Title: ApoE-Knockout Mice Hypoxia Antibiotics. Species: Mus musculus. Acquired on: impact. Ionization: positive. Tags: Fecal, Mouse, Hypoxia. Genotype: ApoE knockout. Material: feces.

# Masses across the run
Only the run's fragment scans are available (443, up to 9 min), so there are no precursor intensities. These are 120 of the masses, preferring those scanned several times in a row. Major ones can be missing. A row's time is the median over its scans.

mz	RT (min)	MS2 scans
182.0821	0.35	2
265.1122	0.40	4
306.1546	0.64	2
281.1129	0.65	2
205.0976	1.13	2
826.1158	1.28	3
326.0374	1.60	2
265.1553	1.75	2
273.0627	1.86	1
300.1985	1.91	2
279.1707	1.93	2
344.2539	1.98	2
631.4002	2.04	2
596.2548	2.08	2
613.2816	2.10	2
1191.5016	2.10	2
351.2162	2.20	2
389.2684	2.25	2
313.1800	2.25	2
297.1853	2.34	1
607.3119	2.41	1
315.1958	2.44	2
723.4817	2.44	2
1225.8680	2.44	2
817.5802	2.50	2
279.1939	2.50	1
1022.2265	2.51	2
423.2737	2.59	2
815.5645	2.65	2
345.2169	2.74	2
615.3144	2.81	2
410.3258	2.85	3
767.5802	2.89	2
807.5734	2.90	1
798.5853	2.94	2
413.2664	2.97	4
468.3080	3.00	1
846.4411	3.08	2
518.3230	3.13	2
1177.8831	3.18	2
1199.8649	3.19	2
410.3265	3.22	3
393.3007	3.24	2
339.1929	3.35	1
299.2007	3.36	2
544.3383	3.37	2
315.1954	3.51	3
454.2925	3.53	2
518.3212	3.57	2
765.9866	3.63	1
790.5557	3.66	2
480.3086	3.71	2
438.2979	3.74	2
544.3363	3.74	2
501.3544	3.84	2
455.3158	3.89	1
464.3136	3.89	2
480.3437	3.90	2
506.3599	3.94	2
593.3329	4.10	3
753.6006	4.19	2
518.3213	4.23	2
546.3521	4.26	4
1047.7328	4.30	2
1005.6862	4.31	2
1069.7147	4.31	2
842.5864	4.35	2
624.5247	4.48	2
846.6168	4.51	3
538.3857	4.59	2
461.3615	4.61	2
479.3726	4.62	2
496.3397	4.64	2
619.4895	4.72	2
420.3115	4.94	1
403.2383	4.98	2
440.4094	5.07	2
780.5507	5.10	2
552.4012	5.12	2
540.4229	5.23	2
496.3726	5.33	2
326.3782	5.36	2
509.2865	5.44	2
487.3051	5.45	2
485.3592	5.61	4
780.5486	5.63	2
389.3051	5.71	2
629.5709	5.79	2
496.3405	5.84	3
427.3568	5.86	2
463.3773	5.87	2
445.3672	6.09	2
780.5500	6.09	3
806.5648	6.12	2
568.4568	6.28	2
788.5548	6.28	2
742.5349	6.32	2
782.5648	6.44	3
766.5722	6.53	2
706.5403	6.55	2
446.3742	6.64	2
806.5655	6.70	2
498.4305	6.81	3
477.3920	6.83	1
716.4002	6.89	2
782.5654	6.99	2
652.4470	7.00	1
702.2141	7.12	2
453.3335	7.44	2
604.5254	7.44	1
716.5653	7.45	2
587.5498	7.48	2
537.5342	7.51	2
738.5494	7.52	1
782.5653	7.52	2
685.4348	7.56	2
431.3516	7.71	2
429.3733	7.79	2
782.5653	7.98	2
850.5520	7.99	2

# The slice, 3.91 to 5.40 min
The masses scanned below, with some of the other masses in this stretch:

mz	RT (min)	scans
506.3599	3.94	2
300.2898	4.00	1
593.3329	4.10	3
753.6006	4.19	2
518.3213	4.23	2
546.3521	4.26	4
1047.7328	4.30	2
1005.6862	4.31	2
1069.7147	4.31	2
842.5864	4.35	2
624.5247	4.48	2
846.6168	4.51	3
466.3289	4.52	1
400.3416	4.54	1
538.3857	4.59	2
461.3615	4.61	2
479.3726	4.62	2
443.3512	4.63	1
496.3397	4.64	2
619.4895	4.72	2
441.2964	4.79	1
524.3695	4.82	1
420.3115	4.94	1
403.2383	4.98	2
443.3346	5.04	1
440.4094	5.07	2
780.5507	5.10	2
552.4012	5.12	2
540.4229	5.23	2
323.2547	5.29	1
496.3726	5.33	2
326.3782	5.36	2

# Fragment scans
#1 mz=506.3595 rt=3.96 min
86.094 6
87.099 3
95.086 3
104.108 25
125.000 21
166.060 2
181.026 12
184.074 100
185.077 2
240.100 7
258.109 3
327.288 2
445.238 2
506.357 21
Lipid LPC O-18:2 (C26H52NO6P, [M+H]+); chains and positions are not fixed.
Fragment ions: m/z 104.108 C5H14NO+ | m/z 125.000 C2H6O4P+ | m/z 181.026 C5H10O5P+ | m/z 506.357 C26H53NO6P+ (precursor)

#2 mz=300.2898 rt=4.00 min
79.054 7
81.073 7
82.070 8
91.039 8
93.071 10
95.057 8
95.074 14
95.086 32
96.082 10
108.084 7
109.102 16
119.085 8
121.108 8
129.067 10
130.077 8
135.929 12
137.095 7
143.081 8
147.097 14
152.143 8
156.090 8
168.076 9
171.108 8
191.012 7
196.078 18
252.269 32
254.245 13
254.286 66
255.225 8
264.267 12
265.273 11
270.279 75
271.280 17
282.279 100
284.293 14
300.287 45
Ion formula C18H38NO2+; adduct and structure open.
Fragment ions: m/z 79.054 C6H7+ | m/z 93.071 C7H9+ | m/z 95.086 C7H11+ | m/z 96.082 C6H10N+ | m/z 109.102 C8H13+ | m/z 119.085 C9H11+ | m/z 137.095 C9H13O+ | m/z 152.143 C10H18N+ | m/z 252.269 C17H34N+ | m/z 254.286 C17H36N+ | m/z 264.267 C18H34N+ | m/z 270.279 C17H36NO+ | m/z 282.279 C18H36NO+ | m/z 300.287 C18H38NO2+ (precursor)

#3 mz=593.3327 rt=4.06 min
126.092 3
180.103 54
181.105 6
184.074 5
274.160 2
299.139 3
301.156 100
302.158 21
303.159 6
Ion formula C33H45N4O6+; adduct and structure open. Class: Tetrapyrroles and derivatives.
Fragment ions: m/z 180.103 C10H14NO2+ | m/z 301.156 C17H21N2O3+

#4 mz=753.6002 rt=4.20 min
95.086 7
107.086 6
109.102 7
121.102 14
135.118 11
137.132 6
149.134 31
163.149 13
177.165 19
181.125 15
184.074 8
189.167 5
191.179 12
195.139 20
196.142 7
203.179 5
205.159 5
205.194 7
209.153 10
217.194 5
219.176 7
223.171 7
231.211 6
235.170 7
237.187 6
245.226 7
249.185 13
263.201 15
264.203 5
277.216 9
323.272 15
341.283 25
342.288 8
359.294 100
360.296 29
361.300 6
Ion formula C48H81O6+; adduct and structure open.
Fragment ions: m/z 95.086 C7H11+ | m/z 107.086 C8H11+ | m/z 109.102 C8H13+ | m/z 121.102 C9H13+ | m/z 135.118 C10H15+ | m/z 137.132 C10H17+ | m/z 149.134 C11H17+ | m/z 163.149 C12H19+ | m/z 177.165 C13H21+ | m/z 191.179 C14H23+ | m/z 195.139 C12H19O2+ | m/z 203.179 C15H23+ | m/z 205.159 C14H21O+ | m/z 205.194 C15H25+ | m/z 209.153 C13H21O2+ | m/z 217.194 C16H25+ | m/z 219.176 C15H23O+ | m/z 223.171 C14H23O2+ | m/z 231.211 C17H27+ | m/z 235.170 C15H23O2+ | m/z 237.187 C15H25O2+ | m/z 245.226 C18H29+ | m/z 249.185 C16H25O2+ | m/z 263.201 C17H27O2+ | m/z 277.216 C18H29O2+ | m/z 323.272 C24H35+ | m/z 341.283 C24H37O+ | m/z 359.294 C24H39O2+

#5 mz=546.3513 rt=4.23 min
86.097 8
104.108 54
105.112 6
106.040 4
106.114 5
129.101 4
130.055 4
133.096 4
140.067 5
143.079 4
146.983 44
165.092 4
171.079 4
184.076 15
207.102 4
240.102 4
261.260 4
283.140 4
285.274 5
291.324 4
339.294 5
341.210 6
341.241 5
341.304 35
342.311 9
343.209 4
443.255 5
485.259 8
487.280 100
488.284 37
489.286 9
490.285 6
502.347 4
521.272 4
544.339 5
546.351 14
[M+Na]+ of C26H54NO7P. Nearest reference: LPC 18:0; the fit is partial. (lysophosphatidylcholine).
Fragment ions: m/z 86.097 C5H12N+ | m/z 104.108 C5H14NO+ | m/z 146.983 C2H5NaO4P+ | m/z 341.304 C21H41O3+ | m/z 487.280 C23H45NaO7P+ | m/z 546.351 C26H54NNaO7P+ (precursor)

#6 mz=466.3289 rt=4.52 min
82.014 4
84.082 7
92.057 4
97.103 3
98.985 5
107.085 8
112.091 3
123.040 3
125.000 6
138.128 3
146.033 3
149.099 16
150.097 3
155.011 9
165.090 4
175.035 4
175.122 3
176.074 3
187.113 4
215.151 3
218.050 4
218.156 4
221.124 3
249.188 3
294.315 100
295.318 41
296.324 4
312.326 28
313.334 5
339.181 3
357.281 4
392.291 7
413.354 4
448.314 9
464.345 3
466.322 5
Likely formula C23H48NO6P ([M+H]+, ion C23H49NO6P+).
Fragment ions: m/z 84.082 C5H10N+ | m/z 98.985 H4O4P+ | m/z 107.085 C8H11+ | m/z 125.000 C2H6O4P+ | m/z 155.011 C3H8O5P+ | m/z 218.156 C14H20NO+ | m/z 294.315 C20H40N+ | m/z 312.326 C20H42NO+ | m/z 392.291 C20H43NO4P+
Ranked candidates for C23H48NO6P [M+H]+: CCCCCCCCC=CCCCCCCCCNCCOP(=O)(O)OCC(O)CO (in silico), p=0.09 | other, p=0.91

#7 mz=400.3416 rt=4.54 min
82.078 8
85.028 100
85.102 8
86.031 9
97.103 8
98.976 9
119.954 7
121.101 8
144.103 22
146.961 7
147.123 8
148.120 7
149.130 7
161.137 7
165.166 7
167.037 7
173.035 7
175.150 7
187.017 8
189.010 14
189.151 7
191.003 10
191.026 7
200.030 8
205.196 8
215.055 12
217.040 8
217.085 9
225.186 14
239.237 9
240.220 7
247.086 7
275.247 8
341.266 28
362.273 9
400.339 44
Fragments are those of a acylcarnitine. Mass fits CAR 16:0, C23H45NO4, as [M+H]+.
Fragment ions: m/z 85.028 C4H5O2+ | m/z 85.102 C6H13+ | m/z 97.103 C7H13+ | m/z 121.101 C9H13+ | m/z 144.103 C7H14NO2+ | m/z 205.196 C15H25+ | m/z 225.186 C14H25O2+ | m/z 239.237 C16H31O+ | m/z 400.339 C23H46NO4+ (precursor)

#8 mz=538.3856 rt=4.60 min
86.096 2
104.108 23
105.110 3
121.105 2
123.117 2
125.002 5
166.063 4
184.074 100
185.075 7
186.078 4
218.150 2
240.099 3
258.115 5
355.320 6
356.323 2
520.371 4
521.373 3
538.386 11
lysophosphatidylcholine; LPC 19:0; C27H56NO7P; [M+H]+.
Fragment ions: m/z 104.108 C5H14NO+ | m/z 184.074 C5H15NO4P+ | m/z 355.320 C22H43O3+ | m/z 538.386 C27H57NO7P+ (precursor)

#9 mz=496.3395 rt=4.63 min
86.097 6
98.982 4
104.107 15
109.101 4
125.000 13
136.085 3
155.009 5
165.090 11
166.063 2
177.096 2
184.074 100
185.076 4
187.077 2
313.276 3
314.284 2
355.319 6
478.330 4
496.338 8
Ion formula C24H51NO7P+; adduct and structure open. Class: Glycerophospholipids.
Fragment ions: m/z 86.097 C5H12N+ | m/z 104.107 C5H14NO+ | m/z 125.000 C2H6O4P+ | m/z 155.009 C3H8O5P+ | m/z 165.090 C10H13O2+ | m/z 355.319 C22H43O3+ | m/z 478.330 C24H49NO6P+ | m/z 496.338 C24H51NO7P+ (precursor)

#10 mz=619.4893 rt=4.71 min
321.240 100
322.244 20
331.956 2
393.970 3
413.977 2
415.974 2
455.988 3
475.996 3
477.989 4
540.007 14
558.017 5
Ion formula C36H68NaO6+; adduct and structure open.

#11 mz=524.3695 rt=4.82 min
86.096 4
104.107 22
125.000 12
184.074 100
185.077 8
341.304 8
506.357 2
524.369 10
Level 3: LPC 18:0 | C26H54NO7P | [M+H]+.
Fragment ions: m/z 86.096 C5H12N+ | m/z 104.107 C5H14NO+ | m/z 125.000 C2H6O4P+ | m/z 184.074 C5H15NO4P+ | m/z 341.304 C21H41O3+ | m/z 524.369 C26H55NO7P+ (precursor)

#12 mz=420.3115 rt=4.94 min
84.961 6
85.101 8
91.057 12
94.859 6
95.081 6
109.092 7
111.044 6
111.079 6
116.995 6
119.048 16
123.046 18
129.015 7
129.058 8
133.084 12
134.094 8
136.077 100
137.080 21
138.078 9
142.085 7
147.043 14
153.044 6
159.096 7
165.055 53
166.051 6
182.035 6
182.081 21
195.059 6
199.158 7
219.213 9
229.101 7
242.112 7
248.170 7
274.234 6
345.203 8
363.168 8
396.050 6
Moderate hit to Tyr-C16:0, CCCCCCCCCCCCCCCC(=O)NC(Cc1ccc(O)cc1)C(=O)O; C25H41NO4 as [M+H]+. The formula is firmer than the structure. The spectrum does not place double bonds or branches.
Fragment ions: m/z 85.101 C6H13+ | m/z 119.048 C8H7O+ | m/z 123.046 C7H7O2+ | m/z 136.077 C8H10NO+ | m/z 147.043 C9H7O2+ | m/z 165.055 C9H9O3+ | m/z 182.081 C9H12NO3+

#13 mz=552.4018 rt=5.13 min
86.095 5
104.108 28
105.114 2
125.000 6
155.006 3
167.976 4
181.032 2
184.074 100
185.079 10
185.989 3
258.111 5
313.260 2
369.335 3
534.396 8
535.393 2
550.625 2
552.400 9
Lipid: LPC 20:0 (C28H58NO7P, [M+H]+).
Fragment ions: m/z 104.108 C5H14NO+ | m/z 125.000 C2H6O4P+ | m/z 184.074 C5H15NO4P+ | m/z 534.396 C28H57NO6P+ | m/z 552.400 C28H59NO7P+ (precursor)

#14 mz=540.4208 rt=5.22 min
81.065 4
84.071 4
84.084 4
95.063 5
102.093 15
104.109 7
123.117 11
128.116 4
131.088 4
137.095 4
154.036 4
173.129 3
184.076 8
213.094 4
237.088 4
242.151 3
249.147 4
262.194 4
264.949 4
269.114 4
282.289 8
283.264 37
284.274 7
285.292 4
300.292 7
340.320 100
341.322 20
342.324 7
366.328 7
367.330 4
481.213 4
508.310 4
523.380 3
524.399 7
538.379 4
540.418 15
Best ion formula, uncertain: C31H58NO6+. This scan alone may not settle the call.
Fragment ions: m/z 102.093 C5H12NO+ | m/z 123.117 C9H15+ | m/z 154.036 C3H8NO6+ | m/z 184.076 C12H10NO+ | m/z 283.264 C18H35O2+ | m/z 300.292 C18H38NO2+ | m/z 340.320 C21H42NO2+ | m/z 524.399 C30H54NO6+

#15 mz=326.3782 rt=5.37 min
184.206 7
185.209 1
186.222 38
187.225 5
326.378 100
Didecyl-dimethylammonium, CCCCCCCCCC[N+](C)(C)CCCCCCCCCC or a close isomer (C22H48N, [M]+). Class: Organonitrogen compounds.
Fragment ions: m/z 184.206 C12H26N+ | m/z 186.222 C12H28N+ | m/z 326.378 C22H48N+ (precursor)
Ranked candidates for C22H48N [M]+: Didecyl-dimethylammonium, CCCCCCCCCC[N+](C)(C)CCCCCCCCCC, p=0.48 | other, p=0.52

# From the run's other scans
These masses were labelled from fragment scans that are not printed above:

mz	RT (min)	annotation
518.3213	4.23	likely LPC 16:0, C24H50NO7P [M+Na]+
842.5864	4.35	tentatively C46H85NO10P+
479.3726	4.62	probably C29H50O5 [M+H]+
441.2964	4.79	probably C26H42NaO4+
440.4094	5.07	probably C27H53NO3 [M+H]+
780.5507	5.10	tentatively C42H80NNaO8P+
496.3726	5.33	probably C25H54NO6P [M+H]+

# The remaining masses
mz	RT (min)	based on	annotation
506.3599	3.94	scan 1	LPC O-18:2, C26H52NO6P [M+H]+
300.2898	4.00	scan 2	C18H38NO2+
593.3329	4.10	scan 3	C33H45N4O6+
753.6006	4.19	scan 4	C48H81O6+
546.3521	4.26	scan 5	tentatively LPC 18:0 or an isomer, C26H54NO7P [M+Na]+
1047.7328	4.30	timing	probably [2M+H]+ of the molecule that gives 546.3521 (tentatively LPC 18:0 or an isomer)
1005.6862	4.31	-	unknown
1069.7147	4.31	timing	probably [2M+Na]+ of the molecule that gives 546.3521 (tentatively LPC 18:0 or an isomer)
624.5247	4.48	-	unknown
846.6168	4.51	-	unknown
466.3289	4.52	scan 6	probably C23H48NO6P [M+H]+
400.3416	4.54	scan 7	CAR 16:0, C23H45NO4 [M+H]+
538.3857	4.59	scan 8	LPC 19:0, C27H56NO7P [M+H]+
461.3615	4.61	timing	probably [M+H-H2O]+ of the molecule that gives 479.3726 (C29H50O5)
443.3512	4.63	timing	probably [M+H-2H2O]+ of the molecule that gives 479.3726 (C29H50O5)
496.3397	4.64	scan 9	C24H51NO7P+
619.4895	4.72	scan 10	C36H68NaO6+
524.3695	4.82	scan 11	LPC 18:0, C26H54NO7P [M+H]+
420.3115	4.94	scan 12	tentatively Tyr-C16:0 or an isomer, C25H41NO4 [M+H]+
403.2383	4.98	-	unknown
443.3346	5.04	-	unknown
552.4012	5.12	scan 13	LPC 20:0, C28H58NO7P [M+H]+
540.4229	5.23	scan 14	tentatively C31H58NO6+
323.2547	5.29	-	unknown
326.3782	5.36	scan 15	Didecyl-dimethylammonium or an isomer, C22H48N [M]+, usually a lab contaminant

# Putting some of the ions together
- At 4.26 min, 3 masses probably come from one molecule, tentatively LPC 18:0 or an isomer (C26H54NO7P): 546.3521 [M+Na]+, 1047.7328 [2M+H]+ and 1069.7147 [2M+Na]+.
- At 4.62 min, 3 masses probably come from one molecule, C29H50O5: 479.3726 [M+H]+, 461.3615 [M+H-H2O]+ and 443.3512 [M+H-2H2O]+.